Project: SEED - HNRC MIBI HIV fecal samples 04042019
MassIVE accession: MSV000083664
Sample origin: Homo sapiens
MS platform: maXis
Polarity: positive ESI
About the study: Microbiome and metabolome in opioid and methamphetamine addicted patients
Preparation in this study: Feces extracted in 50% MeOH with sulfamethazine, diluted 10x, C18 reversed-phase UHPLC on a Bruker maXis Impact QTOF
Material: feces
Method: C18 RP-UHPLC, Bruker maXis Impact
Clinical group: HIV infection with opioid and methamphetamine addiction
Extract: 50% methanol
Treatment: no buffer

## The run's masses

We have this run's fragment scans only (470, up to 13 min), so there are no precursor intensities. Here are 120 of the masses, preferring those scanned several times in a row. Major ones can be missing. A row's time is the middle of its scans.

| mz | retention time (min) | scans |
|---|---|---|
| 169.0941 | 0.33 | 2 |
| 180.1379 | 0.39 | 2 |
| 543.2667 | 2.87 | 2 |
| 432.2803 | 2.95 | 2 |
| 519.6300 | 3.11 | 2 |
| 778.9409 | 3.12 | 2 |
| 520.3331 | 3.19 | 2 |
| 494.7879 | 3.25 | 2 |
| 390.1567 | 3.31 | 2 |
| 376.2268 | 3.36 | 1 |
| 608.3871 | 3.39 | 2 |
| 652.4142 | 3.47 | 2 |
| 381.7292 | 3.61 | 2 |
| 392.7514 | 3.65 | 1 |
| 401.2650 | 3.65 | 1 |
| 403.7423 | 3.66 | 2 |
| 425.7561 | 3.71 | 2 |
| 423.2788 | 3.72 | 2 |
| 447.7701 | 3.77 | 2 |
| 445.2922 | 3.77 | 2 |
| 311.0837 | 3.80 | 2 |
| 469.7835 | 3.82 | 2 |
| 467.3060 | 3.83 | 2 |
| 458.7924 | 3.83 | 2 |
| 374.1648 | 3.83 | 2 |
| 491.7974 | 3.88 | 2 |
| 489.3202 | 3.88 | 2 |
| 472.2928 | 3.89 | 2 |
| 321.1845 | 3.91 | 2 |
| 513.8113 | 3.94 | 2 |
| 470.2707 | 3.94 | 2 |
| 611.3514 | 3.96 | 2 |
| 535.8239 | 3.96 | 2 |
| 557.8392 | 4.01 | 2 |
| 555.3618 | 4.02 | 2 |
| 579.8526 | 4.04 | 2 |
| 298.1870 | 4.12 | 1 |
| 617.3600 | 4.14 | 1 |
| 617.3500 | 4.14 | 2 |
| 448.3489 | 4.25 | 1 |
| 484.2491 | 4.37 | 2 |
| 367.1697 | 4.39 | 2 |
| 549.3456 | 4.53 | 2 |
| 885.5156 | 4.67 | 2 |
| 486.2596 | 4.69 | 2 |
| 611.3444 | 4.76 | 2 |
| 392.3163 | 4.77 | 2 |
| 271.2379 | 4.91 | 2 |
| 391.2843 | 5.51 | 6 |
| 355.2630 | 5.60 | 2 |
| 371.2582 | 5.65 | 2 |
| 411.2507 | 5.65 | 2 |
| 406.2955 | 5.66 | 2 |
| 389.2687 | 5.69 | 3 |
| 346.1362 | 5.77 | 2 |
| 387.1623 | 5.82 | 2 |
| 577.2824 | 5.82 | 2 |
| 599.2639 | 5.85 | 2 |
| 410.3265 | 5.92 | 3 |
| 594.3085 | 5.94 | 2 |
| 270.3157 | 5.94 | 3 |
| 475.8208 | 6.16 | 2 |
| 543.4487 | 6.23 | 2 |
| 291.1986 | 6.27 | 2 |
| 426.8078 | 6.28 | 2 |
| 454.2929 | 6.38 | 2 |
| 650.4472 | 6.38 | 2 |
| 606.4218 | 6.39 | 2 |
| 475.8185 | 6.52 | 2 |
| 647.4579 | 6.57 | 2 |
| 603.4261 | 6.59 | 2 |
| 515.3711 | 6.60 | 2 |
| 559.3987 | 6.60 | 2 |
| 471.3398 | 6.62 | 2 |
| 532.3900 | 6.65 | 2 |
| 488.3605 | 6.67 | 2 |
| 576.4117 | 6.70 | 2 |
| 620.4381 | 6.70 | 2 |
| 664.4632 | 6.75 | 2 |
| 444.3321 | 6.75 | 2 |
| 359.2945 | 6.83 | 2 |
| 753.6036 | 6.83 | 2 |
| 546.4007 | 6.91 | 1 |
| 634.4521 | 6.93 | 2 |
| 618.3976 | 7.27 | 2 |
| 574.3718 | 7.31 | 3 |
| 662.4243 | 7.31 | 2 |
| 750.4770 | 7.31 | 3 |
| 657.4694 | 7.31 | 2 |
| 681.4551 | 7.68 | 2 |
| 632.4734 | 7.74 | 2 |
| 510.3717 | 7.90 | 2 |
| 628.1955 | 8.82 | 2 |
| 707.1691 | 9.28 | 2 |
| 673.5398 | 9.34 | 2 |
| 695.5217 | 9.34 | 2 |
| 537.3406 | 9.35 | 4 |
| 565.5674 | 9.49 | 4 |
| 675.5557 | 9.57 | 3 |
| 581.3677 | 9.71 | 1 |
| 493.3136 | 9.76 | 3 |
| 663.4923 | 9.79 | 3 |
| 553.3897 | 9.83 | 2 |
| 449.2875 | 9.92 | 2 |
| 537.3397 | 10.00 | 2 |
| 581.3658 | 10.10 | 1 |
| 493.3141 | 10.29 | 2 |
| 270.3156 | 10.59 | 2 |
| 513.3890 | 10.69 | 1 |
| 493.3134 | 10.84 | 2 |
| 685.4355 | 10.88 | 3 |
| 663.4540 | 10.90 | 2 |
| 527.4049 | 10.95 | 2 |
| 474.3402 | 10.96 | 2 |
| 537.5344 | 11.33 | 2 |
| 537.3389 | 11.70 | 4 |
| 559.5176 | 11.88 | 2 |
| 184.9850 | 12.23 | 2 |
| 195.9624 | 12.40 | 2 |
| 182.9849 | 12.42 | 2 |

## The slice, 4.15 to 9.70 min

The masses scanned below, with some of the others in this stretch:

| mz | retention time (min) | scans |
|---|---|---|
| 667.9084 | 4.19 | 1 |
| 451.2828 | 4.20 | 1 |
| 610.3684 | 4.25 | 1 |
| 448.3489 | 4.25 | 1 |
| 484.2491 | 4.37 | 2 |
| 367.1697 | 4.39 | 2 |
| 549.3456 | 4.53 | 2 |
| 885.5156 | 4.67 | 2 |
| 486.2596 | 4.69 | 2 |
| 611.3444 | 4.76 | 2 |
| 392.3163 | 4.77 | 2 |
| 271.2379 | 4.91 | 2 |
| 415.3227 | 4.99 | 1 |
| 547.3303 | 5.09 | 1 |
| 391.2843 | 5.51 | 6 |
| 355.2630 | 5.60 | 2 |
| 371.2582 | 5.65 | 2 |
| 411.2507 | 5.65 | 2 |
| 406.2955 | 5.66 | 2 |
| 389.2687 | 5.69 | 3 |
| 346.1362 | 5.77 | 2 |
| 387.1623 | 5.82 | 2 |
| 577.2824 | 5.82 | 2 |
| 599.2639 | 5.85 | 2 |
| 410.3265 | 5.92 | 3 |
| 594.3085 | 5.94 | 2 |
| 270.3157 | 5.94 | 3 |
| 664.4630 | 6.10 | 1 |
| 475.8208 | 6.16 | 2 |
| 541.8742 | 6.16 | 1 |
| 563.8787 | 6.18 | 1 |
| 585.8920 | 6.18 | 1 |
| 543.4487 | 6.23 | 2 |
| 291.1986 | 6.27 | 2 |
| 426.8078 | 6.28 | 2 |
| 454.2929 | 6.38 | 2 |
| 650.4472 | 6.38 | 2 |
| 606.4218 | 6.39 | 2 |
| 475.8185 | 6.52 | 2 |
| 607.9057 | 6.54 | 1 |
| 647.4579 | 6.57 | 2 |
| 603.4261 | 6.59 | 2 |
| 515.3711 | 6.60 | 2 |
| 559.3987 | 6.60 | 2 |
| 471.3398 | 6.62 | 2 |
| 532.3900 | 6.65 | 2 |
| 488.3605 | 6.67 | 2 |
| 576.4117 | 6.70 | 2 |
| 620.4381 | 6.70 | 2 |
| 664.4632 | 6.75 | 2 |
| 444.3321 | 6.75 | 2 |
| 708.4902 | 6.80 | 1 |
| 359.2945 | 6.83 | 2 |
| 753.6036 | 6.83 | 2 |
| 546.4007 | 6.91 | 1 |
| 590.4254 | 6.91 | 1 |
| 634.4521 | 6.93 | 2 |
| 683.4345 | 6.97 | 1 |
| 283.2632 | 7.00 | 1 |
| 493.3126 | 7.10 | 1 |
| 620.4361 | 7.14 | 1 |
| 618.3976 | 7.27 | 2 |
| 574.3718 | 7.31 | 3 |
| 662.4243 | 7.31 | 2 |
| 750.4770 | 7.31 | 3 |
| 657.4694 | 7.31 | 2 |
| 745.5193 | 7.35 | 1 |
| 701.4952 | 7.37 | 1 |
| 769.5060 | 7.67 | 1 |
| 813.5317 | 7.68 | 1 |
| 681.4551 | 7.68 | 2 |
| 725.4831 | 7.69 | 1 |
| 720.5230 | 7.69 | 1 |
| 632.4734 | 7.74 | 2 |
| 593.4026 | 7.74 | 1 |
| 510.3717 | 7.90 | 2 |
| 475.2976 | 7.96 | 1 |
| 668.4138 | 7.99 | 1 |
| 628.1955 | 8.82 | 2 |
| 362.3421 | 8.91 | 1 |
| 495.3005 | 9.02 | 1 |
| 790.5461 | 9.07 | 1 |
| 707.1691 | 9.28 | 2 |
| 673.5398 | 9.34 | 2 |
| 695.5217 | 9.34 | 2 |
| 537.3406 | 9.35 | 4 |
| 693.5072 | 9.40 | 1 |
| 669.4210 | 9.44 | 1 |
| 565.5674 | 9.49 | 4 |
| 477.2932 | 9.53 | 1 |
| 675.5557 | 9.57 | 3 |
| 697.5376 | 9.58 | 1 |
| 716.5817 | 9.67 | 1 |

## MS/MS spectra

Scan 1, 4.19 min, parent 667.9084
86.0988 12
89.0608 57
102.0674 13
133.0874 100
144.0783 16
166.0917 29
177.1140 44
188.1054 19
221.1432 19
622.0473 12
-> No annotation.

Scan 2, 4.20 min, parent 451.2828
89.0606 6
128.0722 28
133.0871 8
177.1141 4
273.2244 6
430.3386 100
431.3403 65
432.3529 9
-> Ion formula probably C27H40NaO4+. Another ion of the same compound would help confirm this. Some main peaks are unassigned, so the spectrum may be mixed.

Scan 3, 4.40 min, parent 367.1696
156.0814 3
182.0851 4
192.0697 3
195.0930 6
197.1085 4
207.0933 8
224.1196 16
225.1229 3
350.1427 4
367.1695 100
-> Losses from the precursor: NH3 to 350.1427.

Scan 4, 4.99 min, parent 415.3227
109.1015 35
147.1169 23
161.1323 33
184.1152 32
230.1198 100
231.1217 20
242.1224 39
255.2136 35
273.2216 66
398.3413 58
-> Ion formula probably C27H43O3+. A better scan would help confirm this. Some main peaks are unassigned, so the spectrum may be mixed.

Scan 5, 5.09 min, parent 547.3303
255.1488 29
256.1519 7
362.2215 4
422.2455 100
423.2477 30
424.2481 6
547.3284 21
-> C32H43N4O4+; most likely C32H42N4O4 as [M+H]+. No structure assigned. Likely class: Tetrapyrroles and derivatives.
Annotated peaks: 547.3284 = C32H43N4O4+ precursor; 422.2455 = C30H32NO+; 362.2215 = C23H28N3O+; 255.1488 = C16H19N2O+

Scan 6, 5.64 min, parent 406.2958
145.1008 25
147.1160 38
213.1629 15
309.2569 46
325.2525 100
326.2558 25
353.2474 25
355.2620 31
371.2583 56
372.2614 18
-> C24H40NO4+; most likely C24H36O4 as [M+NH4]+. No structure assigned.
Candidates, with the chance of each: 0.49 3,12-Diketocholanic acid, CC(CCC(=O)O)C1CCC2C3CCC4CC(=O)CCC4(C)C3CC(=O)C12C as [M+NH4]+; 0.04 CC(CCC(N)=O)C1CCC2C3C(O)CC4CC(O)CCC4(C)C3CC(=O)C12C as [M+H]+; 0.03 7,12-Dioxo-5beta-cholan-24-oic acid, CC(CCC(=O)O)C1CCC2C3C(=O)CC4CCCCC4(C)C3CC(=O)C12C as [M+NH4]+; 0.44 something else
Annotated peaks: 371.2583 = C24H35O3+ loss of H2O + NH3; 353.2474 = C24H33O2+ loss of 2 H2O + NH3; 325.2525 = C23H33O+; 309.2569 = C23H33+; 213.1629 = C16H21+; 147.1160 = C11H15+; 145.1008 = C11H13+

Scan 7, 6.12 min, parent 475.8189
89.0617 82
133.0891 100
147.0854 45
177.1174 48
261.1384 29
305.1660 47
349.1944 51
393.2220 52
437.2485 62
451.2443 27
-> Unassigned.

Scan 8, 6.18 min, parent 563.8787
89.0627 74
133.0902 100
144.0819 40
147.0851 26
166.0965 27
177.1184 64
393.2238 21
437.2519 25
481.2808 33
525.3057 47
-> Fragments with one fitting formula: 166.0965 C8H12N3O+.

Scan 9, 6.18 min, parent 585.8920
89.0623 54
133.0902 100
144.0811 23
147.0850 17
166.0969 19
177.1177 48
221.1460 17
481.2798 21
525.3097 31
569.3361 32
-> Fragments with one fitting formula: 166.0969 C8H12N3O+, 144.0811 C10H10N+.

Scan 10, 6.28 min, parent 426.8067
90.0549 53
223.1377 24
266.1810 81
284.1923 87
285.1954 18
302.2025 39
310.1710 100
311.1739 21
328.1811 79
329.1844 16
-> Fragments with one fitting formula: 90.0549 C3H8NO2+.

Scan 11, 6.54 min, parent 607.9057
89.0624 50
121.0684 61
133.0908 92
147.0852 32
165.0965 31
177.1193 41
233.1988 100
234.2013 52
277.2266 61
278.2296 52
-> No annotation.

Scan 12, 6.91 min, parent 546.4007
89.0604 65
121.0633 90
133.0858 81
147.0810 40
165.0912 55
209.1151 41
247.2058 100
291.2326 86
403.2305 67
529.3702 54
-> C29H56NO8+; most likely C29H52O8 as [M+NH4]+. No structure assigned. A better scan would help confirm this.
Candidates for C29H52O8 [M+NH4]+, with the chance of each: 0.19 CCCCCCCCCc1ccc(OCCOCCOCCOCCOCCOCCOCCO)cc1; 0.15 CCCCCCC(C)(C)c1ccc(OCCOCCOCCOCCOCCOCCOCCO)cc1; 0.66 something else
Annotated peaks: 529.3702 = C29H53O8+ loss of NH3; 403.2305 = C20H35O8+; 247.2058 = C17H27O+; 165.0912 = C10H13O2+; 147.0810 = C10H11O+

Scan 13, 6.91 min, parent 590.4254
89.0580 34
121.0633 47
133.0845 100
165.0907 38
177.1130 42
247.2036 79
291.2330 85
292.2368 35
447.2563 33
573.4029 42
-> The ion is C31H60NO9+. A better scan would help confirm this.

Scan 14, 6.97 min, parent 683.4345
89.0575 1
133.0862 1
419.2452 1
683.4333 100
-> Ion formula probably C35H64NaO11+. Another ion of the same compound would help confirm this.

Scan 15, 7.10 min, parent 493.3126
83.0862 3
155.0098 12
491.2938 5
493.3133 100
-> Ion formula probably C26H46NaO7+. A better scan would help confirm this.
Annotated peaks: 493.3133 = C26H46NaO7+ precursor; 83.0862 = C6H11+

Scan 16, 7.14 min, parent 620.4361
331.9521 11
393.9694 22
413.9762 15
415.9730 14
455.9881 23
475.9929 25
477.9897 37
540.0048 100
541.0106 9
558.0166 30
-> The ion is C32H62NO10+. A better scan would help confirm this. Some main peaks are unassigned, so the spectrum may be mixed.

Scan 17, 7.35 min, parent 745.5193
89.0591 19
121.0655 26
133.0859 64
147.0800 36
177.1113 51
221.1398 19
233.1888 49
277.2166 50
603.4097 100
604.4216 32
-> Fragments with one fitting formula: 133.0859 C6H13O3+, 89.0591 C4H9O2+. Often a marker: 133.0859 (polyethylene glycol unit), 89.0591 (polyethylene glycol unit); isomers are possible.

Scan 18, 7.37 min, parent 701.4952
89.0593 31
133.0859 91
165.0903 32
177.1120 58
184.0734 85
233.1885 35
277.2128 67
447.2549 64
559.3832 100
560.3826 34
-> Fragments with one fitting formula: 133.0859 C6H13O3+, 89.0593 C4H9O2+. Often a marker: 133.0859 (polyethylene glycol unit), 89.0593 (polyethylene glycol unit); isomers are possible.

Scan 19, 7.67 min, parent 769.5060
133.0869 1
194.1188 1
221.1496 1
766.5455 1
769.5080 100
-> Ion formula probably C40H74NaO12+. Another ion of the same compound would help confirm this.

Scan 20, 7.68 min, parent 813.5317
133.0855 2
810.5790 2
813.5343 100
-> Ion formula probably C42H78NaO13+. Another ion of the same compound would help confirm this.

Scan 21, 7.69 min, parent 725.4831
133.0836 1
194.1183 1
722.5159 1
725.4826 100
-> Ion formula probably C38H70NaO11+. Another ion of the same compound would help confirm this.

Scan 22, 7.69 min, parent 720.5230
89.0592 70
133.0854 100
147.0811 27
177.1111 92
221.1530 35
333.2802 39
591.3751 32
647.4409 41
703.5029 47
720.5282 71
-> Fragments with one fitting formula: 133.0854 C6H13O3+, 89.0592 C4H9O2+. Often a marker: 133.0854 (polyethylene glycol unit), 89.0592 (polyethylene glycol unit); isomers are possible.

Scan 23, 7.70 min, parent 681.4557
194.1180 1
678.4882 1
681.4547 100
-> The ion is C36H66NaO10+. Another ion of the same compound would help confirm this.

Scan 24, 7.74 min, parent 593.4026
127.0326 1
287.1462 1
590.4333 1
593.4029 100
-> Ion formula probably C32H58NaO8+.

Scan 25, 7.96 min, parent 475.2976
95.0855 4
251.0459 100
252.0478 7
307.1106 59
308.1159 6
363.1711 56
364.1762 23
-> C28H44O4P+; most likely C28H43O4P as [M+H]+. No structure assigned. Likely class: Organic phosphoric acids and derivatives.
Annotated peaks: 363.1711 = C20H28O4P+; 251.0459 = C12H12O4P+; 95.0855 = C7H11+

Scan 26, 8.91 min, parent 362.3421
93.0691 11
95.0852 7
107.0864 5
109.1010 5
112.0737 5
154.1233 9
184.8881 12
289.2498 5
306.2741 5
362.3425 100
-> Ion formula probably C24H44NO+. A better scan would help confirm this.

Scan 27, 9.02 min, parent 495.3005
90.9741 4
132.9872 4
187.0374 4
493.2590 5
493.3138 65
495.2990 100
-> Ion formula probably C33H39N2O2+. A better scan would help confirm this.

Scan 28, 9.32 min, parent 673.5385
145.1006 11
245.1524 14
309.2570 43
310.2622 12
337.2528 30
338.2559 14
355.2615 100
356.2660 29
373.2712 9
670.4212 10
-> The ion is C42H73O6+. A better scan would help confirm this.
Annotated peaks: 373.2712 = C24H37O3+; 355.2615 = C24H35O2+; 337.2528 = C24H33O+; 309.2570 = C23H33+; 245.1524 = C16H21O2+; 145.1006 = C11H13+

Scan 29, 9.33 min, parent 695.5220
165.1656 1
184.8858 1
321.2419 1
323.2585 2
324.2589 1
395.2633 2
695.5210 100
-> Ion formula probably C42H72NaO6+. A better scan would help confirm this.

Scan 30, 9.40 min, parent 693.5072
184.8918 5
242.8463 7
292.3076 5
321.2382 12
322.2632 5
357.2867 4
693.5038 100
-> The ion is C42H70NaO6+. Another ion of the same compound would help confirm this.

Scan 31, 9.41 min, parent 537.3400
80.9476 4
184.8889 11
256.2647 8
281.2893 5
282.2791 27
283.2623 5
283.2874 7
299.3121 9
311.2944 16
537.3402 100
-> The ion is C28H50NaO8+. Another ion of the same compound would help confirm this.

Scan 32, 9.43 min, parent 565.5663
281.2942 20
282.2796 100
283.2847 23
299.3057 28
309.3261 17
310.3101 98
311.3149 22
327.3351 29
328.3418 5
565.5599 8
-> Likely N-[2-(hexadecanoylamino)ethyl]octadecanamide, CCCCCCCCCCCCCCCCCC(=O)NCCNC(=O)CCCCCCCCCCCCCCC or a close isomer (C36H72N2O2, [M+H]+). Likely class: Fatty Acyls.
Annotated peaks: 565.5599 = C36H73N2O2+ precursor; 327.3351 = C20H43N2O+; 310.3101 = C20H40NO+; 309.3261 = C20H41N2+; 299.3057 = C18H39N2O+; 282.2796 = C18H36NO+; 281.2942 = C18H37N2+

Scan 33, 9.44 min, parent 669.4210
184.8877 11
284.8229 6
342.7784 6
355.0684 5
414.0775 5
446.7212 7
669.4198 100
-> Ion formula probably C34H62NaO11+. Another ion of the same compound would help confirm this.

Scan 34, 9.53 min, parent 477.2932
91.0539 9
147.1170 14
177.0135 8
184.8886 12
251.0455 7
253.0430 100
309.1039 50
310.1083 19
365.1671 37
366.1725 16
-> Fragments with one fitting formula: 147.1170 C11H15+, 91.0539 C7H7+.

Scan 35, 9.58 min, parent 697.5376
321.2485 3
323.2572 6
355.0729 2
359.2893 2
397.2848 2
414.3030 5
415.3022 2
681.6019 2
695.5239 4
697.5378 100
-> Ion formula probably C42H74NaO6+.

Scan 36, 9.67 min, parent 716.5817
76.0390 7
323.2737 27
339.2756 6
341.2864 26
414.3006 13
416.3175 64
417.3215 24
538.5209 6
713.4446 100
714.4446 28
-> Ion formula probably C44H78NO6+. A better scan would help confirm this.

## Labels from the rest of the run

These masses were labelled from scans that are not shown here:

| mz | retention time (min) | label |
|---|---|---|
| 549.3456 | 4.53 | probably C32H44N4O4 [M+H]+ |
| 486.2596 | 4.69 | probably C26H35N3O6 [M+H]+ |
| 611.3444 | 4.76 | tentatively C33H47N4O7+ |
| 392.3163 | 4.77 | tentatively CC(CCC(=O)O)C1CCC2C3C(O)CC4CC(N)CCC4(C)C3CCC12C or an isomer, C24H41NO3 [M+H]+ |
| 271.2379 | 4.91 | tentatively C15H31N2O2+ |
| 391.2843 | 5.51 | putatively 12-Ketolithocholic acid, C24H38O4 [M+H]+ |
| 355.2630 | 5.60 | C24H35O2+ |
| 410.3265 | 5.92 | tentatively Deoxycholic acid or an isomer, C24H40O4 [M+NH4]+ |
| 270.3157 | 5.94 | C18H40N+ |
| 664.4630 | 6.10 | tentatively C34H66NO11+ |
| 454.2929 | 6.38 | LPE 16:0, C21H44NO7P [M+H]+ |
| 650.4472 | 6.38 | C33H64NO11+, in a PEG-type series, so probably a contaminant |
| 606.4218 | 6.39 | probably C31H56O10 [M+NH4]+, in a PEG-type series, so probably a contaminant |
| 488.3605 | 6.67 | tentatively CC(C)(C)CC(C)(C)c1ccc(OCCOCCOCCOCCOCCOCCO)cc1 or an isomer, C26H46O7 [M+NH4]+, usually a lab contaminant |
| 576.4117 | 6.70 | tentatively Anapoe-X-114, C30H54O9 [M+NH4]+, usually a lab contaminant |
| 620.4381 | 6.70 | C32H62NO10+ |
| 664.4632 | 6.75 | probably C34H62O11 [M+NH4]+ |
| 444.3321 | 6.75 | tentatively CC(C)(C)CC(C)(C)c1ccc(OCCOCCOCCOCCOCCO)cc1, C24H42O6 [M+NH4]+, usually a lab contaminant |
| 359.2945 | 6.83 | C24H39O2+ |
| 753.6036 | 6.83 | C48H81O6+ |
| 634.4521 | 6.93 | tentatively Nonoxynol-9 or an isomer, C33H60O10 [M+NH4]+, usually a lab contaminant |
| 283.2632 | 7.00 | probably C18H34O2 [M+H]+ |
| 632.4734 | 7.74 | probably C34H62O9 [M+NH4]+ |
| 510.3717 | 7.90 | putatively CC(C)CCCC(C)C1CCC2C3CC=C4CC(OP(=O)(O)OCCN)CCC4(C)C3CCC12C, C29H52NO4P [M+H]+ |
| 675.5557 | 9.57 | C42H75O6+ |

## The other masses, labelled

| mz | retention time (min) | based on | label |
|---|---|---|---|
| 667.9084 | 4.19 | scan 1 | unknown |
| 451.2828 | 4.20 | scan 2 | tentatively C27H40NaO4+ (the spectrum may be mixed) |
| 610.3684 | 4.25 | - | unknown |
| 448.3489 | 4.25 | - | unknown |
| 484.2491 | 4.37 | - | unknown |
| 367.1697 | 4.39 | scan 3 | unknown |
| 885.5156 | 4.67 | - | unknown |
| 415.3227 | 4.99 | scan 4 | tentatively C27H43O3+ (the spectrum may be mixed) |
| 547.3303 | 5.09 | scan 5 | probably C32H42N4O4 [M+H]+ |
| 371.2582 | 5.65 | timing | probably [M+H-H2O]+ of the molecule that gives 406.2955 (C24H36O4) |
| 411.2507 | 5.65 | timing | probably [M+Na]+ of the molecule that gives 406.2955 (C24H36O4) |
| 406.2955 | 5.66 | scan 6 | probably C24H36O4 [M+NH4]+ |
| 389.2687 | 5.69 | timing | probably [M+H]+ of the molecule that gives 406.2955 (C24H36O4) |
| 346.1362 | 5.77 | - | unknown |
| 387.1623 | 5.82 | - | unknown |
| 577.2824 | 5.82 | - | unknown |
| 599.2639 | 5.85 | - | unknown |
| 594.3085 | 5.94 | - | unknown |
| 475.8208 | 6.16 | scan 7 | unknown |
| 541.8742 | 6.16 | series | probably a PEG-type polymer or detergent, in a series 44.026 Da apart in neutral mass |
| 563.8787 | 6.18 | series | probably a PEG-type polymer or detergent, in a series 44.026 Da apart in neutral mass |
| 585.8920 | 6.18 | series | probably a PEG-type polymer or detergent, in a series 44.026 Da apart in neutral mass |
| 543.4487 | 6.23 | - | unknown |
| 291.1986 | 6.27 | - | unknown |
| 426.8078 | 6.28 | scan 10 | unknown |
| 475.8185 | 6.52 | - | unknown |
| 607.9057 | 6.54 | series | probably a PEG-type polymer or detergent, in a series 44.026 Da apart in neutral mass |
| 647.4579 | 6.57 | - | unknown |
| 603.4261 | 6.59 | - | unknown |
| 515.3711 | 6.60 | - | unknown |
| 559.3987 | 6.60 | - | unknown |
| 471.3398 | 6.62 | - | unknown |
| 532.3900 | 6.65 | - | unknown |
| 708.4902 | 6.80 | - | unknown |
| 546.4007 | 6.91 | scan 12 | probably C29H52O8 [M+NH4]+ |
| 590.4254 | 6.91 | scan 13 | probably C31H60NO9+ |
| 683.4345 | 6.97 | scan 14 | tentatively C35H64NaO11+ |
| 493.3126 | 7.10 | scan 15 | tentatively C26H46NaO7+ |
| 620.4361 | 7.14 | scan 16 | probably C32H62NO10+ (the spectrum may be mixed) |
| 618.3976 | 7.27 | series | probably a PEG-type polymer or detergent, in a series 44.026 Da apart in neutral mass |
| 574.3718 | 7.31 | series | probably a PEG-type polymer or detergent, in a series 44.026 Da apart in neutral mass |
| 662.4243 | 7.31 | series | probably a PEG-type polymer or detergent, in a series 44.026 Da apart in neutral mass |
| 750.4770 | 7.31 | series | probably a PEG-type polymer or detergent, in a series 44.026 Da apart in neutral mass |
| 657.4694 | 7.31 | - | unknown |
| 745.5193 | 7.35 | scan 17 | unknown |
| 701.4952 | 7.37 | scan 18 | unknown |
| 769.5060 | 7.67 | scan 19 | tentatively C40H74NaO12+ |
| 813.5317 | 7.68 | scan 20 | tentatively C42H78NaO13+ |
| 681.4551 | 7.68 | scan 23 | probably C36H66NaO10+ |
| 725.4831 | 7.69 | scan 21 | tentatively C38H70NaO11+ |
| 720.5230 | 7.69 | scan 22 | unknown |
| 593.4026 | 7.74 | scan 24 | tentatively C32H58NaO8+ |
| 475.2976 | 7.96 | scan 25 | probably C28H43O4P [M+H]+ |
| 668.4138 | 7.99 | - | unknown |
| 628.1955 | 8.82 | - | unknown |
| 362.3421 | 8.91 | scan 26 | tentatively C24H44NO+ |
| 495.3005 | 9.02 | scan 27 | tentatively C33H39N2O2+ |
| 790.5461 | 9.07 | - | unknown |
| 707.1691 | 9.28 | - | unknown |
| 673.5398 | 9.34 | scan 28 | probably C42H73O6+ |
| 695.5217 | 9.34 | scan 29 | tentatively C42H72NaO6+ |
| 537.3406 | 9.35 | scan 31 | probably C28H50NaO8+ |
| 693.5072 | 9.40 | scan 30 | probably C42H70NaO6+ |
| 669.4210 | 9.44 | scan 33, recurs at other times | tentatively C34H62NaO11+ (perhaps background, or a peak's tail) |
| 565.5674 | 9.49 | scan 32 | likely N-[2-(hexadecanoylamino)ethyl]octadecanamide or an isomer, C36H72N2O2 [M+H]+, usually a lab contaminant |
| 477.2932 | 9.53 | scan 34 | unknown |
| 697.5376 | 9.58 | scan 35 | tentatively C42H74NaO6+ |
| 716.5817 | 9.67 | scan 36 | tentatively C44H78NO6+ |

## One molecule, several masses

- At 5.66 min, 4 masses probably come from one molecule, C24H36O4: 406.2955 [M+NH4]+, 389.2687 [M+H]+, 411.2507 [M+Na]+ and 371.2582 [M+H-H2O]+.